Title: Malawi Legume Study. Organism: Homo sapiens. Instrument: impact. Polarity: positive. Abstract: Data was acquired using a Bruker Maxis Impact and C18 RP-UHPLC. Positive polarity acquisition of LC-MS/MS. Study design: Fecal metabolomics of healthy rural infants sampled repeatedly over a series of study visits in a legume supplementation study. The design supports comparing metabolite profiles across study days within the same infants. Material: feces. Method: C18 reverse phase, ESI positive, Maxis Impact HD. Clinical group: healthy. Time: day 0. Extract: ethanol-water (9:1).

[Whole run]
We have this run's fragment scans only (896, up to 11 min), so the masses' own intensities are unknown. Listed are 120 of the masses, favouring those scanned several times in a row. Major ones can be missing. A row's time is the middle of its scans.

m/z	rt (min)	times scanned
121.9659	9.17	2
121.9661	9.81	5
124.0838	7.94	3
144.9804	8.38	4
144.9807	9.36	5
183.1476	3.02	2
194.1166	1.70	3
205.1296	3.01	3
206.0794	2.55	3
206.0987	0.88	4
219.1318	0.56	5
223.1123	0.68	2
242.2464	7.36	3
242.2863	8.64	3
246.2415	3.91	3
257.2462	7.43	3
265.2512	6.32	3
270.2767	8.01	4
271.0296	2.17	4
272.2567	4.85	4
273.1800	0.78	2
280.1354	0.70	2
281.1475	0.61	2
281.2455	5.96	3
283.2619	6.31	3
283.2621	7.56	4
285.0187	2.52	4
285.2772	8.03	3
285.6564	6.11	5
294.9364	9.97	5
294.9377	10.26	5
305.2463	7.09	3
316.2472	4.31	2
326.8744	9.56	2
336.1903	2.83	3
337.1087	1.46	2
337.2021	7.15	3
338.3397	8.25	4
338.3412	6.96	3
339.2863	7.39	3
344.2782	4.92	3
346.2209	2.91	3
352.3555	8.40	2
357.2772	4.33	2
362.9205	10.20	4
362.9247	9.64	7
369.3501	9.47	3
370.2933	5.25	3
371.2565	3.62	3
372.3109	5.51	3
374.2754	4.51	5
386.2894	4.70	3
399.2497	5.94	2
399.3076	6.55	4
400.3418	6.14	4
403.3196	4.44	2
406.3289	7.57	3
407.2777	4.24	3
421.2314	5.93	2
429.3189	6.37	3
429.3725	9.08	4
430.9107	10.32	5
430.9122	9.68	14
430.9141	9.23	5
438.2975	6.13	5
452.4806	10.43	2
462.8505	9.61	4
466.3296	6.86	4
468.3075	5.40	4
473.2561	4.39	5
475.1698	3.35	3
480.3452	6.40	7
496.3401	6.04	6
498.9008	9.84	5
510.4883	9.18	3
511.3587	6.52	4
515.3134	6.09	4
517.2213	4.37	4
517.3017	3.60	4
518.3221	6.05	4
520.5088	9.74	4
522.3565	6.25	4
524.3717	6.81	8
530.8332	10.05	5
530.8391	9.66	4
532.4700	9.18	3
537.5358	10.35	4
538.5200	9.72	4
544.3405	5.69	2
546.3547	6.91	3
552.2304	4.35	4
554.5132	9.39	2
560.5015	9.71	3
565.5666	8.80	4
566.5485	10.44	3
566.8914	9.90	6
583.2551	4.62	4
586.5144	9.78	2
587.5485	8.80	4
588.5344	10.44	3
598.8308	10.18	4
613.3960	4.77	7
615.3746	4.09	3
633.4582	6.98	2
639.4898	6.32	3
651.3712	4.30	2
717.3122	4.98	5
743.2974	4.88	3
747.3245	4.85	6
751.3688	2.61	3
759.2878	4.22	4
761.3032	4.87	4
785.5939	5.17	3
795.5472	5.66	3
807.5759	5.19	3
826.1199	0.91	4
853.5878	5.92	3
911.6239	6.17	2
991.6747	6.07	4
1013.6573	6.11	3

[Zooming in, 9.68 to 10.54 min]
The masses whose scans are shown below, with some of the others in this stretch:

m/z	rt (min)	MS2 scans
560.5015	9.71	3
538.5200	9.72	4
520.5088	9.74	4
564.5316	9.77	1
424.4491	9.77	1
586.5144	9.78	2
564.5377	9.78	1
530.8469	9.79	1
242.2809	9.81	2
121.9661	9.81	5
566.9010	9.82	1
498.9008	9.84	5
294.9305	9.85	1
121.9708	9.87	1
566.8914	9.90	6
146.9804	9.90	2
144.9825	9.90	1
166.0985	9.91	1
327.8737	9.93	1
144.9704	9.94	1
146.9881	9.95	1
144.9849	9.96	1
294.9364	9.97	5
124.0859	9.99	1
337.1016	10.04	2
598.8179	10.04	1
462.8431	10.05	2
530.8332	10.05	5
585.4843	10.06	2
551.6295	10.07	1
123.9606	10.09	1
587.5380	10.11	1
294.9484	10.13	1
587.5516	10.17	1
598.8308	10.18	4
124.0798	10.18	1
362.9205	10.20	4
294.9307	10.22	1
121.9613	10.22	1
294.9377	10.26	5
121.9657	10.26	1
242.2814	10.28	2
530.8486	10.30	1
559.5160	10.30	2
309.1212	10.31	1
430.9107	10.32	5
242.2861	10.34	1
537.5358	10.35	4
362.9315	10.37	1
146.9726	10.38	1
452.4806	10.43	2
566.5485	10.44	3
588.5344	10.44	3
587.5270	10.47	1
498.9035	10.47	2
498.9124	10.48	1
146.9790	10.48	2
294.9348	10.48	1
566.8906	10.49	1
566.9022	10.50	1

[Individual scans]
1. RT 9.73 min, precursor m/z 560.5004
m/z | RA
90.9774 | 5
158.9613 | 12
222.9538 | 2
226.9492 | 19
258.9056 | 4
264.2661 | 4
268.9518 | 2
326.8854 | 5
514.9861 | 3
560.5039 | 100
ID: Best ion formula, uncertain: C36H66NO3+. A better scan would help confirm this.

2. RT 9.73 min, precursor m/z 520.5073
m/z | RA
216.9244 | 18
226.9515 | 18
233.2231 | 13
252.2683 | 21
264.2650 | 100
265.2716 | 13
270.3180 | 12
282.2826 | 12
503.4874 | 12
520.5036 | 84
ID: Composition C34H66NO2+; not identified further. Some main peaks are unassigned, so the spectrum may be mixed.

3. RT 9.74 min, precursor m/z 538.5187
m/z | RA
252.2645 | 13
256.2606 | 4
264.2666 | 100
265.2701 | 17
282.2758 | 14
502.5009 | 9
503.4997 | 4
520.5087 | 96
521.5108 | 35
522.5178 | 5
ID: Level 3: Cer 18:1;O2/16:0 | C34H67NO3 | [M+H]+. Double-bond positions are not determined.
Assigned peaks: 264.2666 C18H34N+ | 520.5087 C34H66NO2+

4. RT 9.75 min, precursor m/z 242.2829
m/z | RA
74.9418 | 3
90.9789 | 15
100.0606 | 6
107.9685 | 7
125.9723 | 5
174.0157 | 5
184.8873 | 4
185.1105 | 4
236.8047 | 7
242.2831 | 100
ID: Best ion formula, uncertain: C16H36N+. A better scan would help confirm this.

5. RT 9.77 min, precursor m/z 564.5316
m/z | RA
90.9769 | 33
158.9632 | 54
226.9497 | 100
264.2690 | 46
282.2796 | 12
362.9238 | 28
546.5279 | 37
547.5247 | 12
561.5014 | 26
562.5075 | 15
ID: Composition C36H70NO3+; not identified further. A better scan would help confirm this. Some main peaks are unassigned, so the spectrum may be mixed.

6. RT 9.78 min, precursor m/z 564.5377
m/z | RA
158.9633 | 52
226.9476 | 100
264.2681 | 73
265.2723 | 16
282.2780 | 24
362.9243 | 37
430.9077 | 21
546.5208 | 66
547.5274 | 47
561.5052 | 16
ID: The fragments point to ceramide: Cer 18:1;O2/18:1, C36H69NO3, [M+H]+. Double-bond positions are not determined.
Assigned peaks: 264.2681 C18H34N+ | 282.2780 C18H36NO+ | 546.5208 C36H68NO2+

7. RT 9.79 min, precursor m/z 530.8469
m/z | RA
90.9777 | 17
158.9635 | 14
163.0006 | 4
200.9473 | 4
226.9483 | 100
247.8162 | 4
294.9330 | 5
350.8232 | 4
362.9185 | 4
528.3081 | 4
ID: Likely inorganic or metal-containing ion.

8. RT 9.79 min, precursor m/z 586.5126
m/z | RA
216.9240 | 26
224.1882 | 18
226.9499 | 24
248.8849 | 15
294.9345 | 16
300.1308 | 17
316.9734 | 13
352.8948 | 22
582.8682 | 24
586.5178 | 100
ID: Best ion formula, uncertain: C36H69NNaO3+. Another ion of the same compound would help confirm this. Some main peaks are unassigned, so the spectrum may be mixed.

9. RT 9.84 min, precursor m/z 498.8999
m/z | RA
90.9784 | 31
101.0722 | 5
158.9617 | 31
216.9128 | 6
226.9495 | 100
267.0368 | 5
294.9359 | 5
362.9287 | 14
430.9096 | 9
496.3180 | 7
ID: Likely salt cluster ion.

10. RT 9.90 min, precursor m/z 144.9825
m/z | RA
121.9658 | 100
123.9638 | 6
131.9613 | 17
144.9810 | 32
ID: Likely inorganic or metal-containing ion.

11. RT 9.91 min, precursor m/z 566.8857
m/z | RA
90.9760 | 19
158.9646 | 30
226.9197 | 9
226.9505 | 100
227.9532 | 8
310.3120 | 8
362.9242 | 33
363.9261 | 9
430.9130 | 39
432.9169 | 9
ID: Likely salt cluster ion.

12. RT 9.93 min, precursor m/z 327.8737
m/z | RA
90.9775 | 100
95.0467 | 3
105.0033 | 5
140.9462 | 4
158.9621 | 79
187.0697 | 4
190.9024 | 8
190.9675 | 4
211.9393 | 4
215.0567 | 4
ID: Likely inorganic or metal-containing ion.

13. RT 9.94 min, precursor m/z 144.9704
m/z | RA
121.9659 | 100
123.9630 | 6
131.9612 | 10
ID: Likely inorganic or metal-containing ion.

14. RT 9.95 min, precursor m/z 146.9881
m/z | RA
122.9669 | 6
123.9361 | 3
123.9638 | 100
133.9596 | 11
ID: Likely inorganic or metal-containing ion.

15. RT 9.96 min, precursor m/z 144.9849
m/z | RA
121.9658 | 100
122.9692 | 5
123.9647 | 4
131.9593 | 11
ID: Best ion formula, uncertain: C5H2N2NaS+. Some main peaks are unassigned, so the spectrum may be mixed.

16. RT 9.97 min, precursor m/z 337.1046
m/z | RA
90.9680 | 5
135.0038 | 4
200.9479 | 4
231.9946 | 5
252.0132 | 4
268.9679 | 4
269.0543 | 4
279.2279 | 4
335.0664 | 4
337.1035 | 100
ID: Best ion formula, uncertain: C18H18NaO5+. A better scan would help confirm this.

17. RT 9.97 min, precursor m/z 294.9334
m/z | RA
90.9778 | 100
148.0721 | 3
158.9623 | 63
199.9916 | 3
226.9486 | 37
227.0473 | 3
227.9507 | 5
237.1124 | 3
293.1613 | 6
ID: Likely inorganic or metal-containing ion.

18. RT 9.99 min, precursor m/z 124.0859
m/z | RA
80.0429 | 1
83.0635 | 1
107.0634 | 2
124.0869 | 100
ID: Best ion formula, uncertain: C6H10N3+. A better scan would help confirm this.

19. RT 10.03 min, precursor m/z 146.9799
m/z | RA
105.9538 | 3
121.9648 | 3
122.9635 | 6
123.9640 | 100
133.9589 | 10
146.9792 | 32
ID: Likely inorganic or metal-containing ion.

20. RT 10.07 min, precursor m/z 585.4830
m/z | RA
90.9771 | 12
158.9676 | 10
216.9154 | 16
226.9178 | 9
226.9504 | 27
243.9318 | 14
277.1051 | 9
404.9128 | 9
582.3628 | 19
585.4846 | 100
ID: Best ion formula, uncertain: C36H66NaO4+. A better scan would help confirm this.

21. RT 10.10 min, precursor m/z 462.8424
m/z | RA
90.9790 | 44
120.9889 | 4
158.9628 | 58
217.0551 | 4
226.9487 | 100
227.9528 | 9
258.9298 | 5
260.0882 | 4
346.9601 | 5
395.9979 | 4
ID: Likely inorganic or metal-containing ion.

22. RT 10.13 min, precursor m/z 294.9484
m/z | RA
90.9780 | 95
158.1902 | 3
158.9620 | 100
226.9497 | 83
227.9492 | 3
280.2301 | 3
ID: Likely inorganic or metal-containing ion.

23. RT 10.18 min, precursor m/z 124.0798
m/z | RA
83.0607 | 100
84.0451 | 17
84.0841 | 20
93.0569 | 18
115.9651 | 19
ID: Not annotated.

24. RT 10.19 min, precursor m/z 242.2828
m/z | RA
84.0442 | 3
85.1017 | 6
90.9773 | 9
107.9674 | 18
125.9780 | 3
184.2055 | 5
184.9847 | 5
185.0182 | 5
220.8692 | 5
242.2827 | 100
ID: Composition C16H36N+; not identified further. A better scan would help confirm this.

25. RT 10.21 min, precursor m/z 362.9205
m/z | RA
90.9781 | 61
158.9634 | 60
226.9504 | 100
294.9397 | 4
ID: Likely inorganic or metal-containing ion.

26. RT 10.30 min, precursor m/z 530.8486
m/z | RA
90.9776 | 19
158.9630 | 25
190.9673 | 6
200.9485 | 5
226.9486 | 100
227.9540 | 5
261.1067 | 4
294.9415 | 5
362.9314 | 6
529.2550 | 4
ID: Likely inorganic or metal-containing ion.

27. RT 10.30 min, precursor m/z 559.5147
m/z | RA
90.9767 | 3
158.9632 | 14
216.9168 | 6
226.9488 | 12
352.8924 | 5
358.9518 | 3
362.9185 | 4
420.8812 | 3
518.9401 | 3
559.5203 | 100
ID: Best ion formula, uncertain: C34H68N2NaO2+. Another ion of the same compound would help confirm this.

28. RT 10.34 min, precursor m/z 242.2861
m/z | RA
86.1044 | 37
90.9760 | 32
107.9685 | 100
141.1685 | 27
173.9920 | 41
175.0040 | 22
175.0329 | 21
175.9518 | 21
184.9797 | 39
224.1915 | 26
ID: Best ion formula, uncertain: C16H36N+. A better scan would help confirm this.

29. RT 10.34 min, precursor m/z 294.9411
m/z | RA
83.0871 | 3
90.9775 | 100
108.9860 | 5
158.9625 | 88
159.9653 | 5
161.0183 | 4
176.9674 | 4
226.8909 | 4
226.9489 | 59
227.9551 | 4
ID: Likely salt cluster ion.

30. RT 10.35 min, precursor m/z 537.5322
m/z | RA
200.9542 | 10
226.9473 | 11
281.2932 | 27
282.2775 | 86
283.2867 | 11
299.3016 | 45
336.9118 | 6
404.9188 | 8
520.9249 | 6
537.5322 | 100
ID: C34H69N2O2+; most likely C34H68N2O2 as [M+H]+. No structure assigned. A better scan would help confirm this.
Assigned peaks: 281.2932 C18H37N2+ | 282.2775 C18H36NO+ | 537.5322 C34H69N2O2+ (precursor)
Possible structures for C34H68N2O2 [M+H]+ (probability): N-[2-(hexadecanoylamino)ethyl]hexadecanamide, CCCCCCCCCCCCCCCC(=O)NCCNC(=O)CCCCCCCCCCCCCCC (31%) | 2-hexyl-N-[2-(2-hexyldecanoylamino)ethyl]decanamide, CCCCCCCCC(CCCCCC)C(=O)NCCNC(=O)C(CCCCCC)CCCCCCCC (4%) | other (65%)

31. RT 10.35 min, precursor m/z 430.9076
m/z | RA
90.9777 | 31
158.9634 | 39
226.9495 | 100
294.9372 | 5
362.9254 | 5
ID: Likely inorganic or metal-containing ion.

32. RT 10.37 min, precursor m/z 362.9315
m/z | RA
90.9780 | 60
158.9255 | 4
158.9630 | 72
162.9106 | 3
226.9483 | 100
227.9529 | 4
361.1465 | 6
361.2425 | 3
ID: Reads as salt cluster ion (C2H9O10SNa6+).

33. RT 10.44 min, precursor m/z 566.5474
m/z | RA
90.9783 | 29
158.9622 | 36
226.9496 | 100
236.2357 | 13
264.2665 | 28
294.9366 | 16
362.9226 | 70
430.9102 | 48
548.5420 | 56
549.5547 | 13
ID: Composition C36H72NO3+; not identified further. A better scan would help confirm this. Some main peaks are unassigned, so the spectrum may be mixed.

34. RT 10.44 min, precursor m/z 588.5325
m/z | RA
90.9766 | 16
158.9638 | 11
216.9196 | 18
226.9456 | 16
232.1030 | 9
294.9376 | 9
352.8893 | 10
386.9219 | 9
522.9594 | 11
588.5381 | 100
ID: Best ion formula, uncertain: C38H70NO3+. A better scan would help confirm this.

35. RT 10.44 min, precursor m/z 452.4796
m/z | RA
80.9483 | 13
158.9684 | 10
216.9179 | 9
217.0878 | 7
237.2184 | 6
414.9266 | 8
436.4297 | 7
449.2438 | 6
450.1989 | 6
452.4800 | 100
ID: Best ion formula, uncertain: C30H62NO+. A better scan would help confirm this.

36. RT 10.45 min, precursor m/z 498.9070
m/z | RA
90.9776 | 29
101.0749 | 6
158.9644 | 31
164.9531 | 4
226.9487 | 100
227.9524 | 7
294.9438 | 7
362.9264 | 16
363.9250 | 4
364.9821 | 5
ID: Likely inorganic or metal-containing ion.

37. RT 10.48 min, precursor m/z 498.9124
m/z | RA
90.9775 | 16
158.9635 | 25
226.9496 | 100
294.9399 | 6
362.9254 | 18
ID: Likely inorganic or metal-containing ion.

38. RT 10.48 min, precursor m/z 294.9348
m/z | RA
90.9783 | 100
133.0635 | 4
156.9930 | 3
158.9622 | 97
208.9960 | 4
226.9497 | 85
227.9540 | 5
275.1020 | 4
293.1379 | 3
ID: Likely inorganic or metal-containing ion.

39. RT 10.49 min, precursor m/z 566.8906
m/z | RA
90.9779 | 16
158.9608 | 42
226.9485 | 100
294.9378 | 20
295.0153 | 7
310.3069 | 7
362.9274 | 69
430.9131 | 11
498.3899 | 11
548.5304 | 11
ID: Likely salt cluster ion.

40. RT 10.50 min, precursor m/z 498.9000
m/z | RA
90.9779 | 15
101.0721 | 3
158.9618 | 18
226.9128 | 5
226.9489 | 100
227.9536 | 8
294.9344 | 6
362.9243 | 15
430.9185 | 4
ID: Likely salt cluster ion.

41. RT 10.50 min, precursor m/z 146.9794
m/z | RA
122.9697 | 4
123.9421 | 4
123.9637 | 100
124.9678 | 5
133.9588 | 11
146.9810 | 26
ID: Likely inorganic or metal-containing ion.

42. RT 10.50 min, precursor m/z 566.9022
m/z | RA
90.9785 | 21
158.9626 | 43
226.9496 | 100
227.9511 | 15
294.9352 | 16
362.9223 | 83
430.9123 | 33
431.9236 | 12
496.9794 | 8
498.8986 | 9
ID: Likely inorganic or metal-containing ion.

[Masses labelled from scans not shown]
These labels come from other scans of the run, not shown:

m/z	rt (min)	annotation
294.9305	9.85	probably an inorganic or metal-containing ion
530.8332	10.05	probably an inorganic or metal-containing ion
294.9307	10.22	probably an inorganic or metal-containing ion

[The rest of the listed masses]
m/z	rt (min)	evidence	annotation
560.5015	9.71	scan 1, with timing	tentatively C36H66NO3+, though it may just be [M+Na]+ of the molecule that gives 538.5200 (Cer 18:1;O2/16:0)
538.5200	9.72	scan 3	Cer 18:1;O2/16:0, C34H67NO3 [M+H]+
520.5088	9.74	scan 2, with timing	probably [M+H-H2O]+ of the molecule that gives 538.5200 (Cer 18:1;O2/16:0)
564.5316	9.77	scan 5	probably C36H70NO3+ (the spectrum may be mixed)
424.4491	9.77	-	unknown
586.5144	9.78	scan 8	tentatively C36H69NNaO3+ (the spectrum may be mixed)
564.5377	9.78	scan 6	Cer 18:1;O2/18:1, C36H69NO3 [M+H]+
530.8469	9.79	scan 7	probably an inorganic or metal-containing ion
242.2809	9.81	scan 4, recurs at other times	tentatively C16H36N+ (perhaps background, or a peak's tail)
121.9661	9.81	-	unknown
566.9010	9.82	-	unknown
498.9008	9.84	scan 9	probably a salt cluster ion
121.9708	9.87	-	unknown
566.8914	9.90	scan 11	probably a salt cluster ion
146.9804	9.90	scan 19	probably an inorganic or metal-containing ion
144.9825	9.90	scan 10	probably an inorganic or metal-containing ion
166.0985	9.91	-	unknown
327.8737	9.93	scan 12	probably an inorganic or metal-containing ion
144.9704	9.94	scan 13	probably an inorganic or metal-containing ion
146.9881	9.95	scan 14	probably an inorganic or metal-containing ion
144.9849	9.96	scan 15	tentatively C5H2N2NaS+ (the spectrum may be mixed)
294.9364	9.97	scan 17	probably an inorganic or metal-containing ion
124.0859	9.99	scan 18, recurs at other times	tentatively C6H10N3+ (perhaps background, or a peak's tail)
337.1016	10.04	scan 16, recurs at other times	tentatively C18H18NaO5+ (perhaps background, or a peak's tail)
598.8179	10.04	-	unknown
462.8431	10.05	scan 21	probably an inorganic or metal-containing ion
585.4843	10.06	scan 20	tentatively C36H66NaO4+
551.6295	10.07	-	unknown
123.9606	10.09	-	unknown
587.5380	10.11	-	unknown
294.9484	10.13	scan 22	probably an inorganic or metal-containing ion
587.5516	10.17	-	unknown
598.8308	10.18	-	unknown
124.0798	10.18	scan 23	unknown
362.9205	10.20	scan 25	probably an inorganic or metal-containing ion
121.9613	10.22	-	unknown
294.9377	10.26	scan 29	probably a salt cluster ion
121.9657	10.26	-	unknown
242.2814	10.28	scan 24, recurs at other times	probably C16H36N+ (perhaps background, or a peak's tail)
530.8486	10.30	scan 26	probably an inorganic or metal-containing ion
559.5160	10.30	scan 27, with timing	probably [M+Na]+ of the molecule that gives 537.5358 (C34H68N2O2)
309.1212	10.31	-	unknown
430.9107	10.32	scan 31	probably an inorganic or metal-containing ion
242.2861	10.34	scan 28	tentatively C16H36N+
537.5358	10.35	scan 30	probably C34H68N2O2 [M+H]+
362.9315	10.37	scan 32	probably a salt cluster ion
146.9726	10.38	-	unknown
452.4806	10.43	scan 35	tentatively C30H62NO+
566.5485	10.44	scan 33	probably C36H72NO3+ (the spectrum may be mixed)
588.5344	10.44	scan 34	tentatively C38H70NO3+
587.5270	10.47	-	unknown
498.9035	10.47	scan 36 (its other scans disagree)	probably an inorganic or metal-containing ion
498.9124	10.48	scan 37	probably an inorganic or metal-containing ion
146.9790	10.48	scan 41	probably an inorganic or metal-containing ion
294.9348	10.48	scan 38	probably an inorganic or metal-containing ion
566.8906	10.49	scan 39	probably a salt cluster ion
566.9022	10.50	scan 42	probably an inorganic or metal-containing ion

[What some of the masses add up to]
- At 9.72 min, 2 masses probably come from one molecule, Cer 18:1;O2/16:0 (C34H67NO3): 538.5200 [M+H]+ and 520.5088 [M+H-H2O]+.
- At 10.35 min, 2 masses probably come from one molecule, C34H68N2O2: 537.5358 [M+H]+ and 559.5160 [M+Na]+.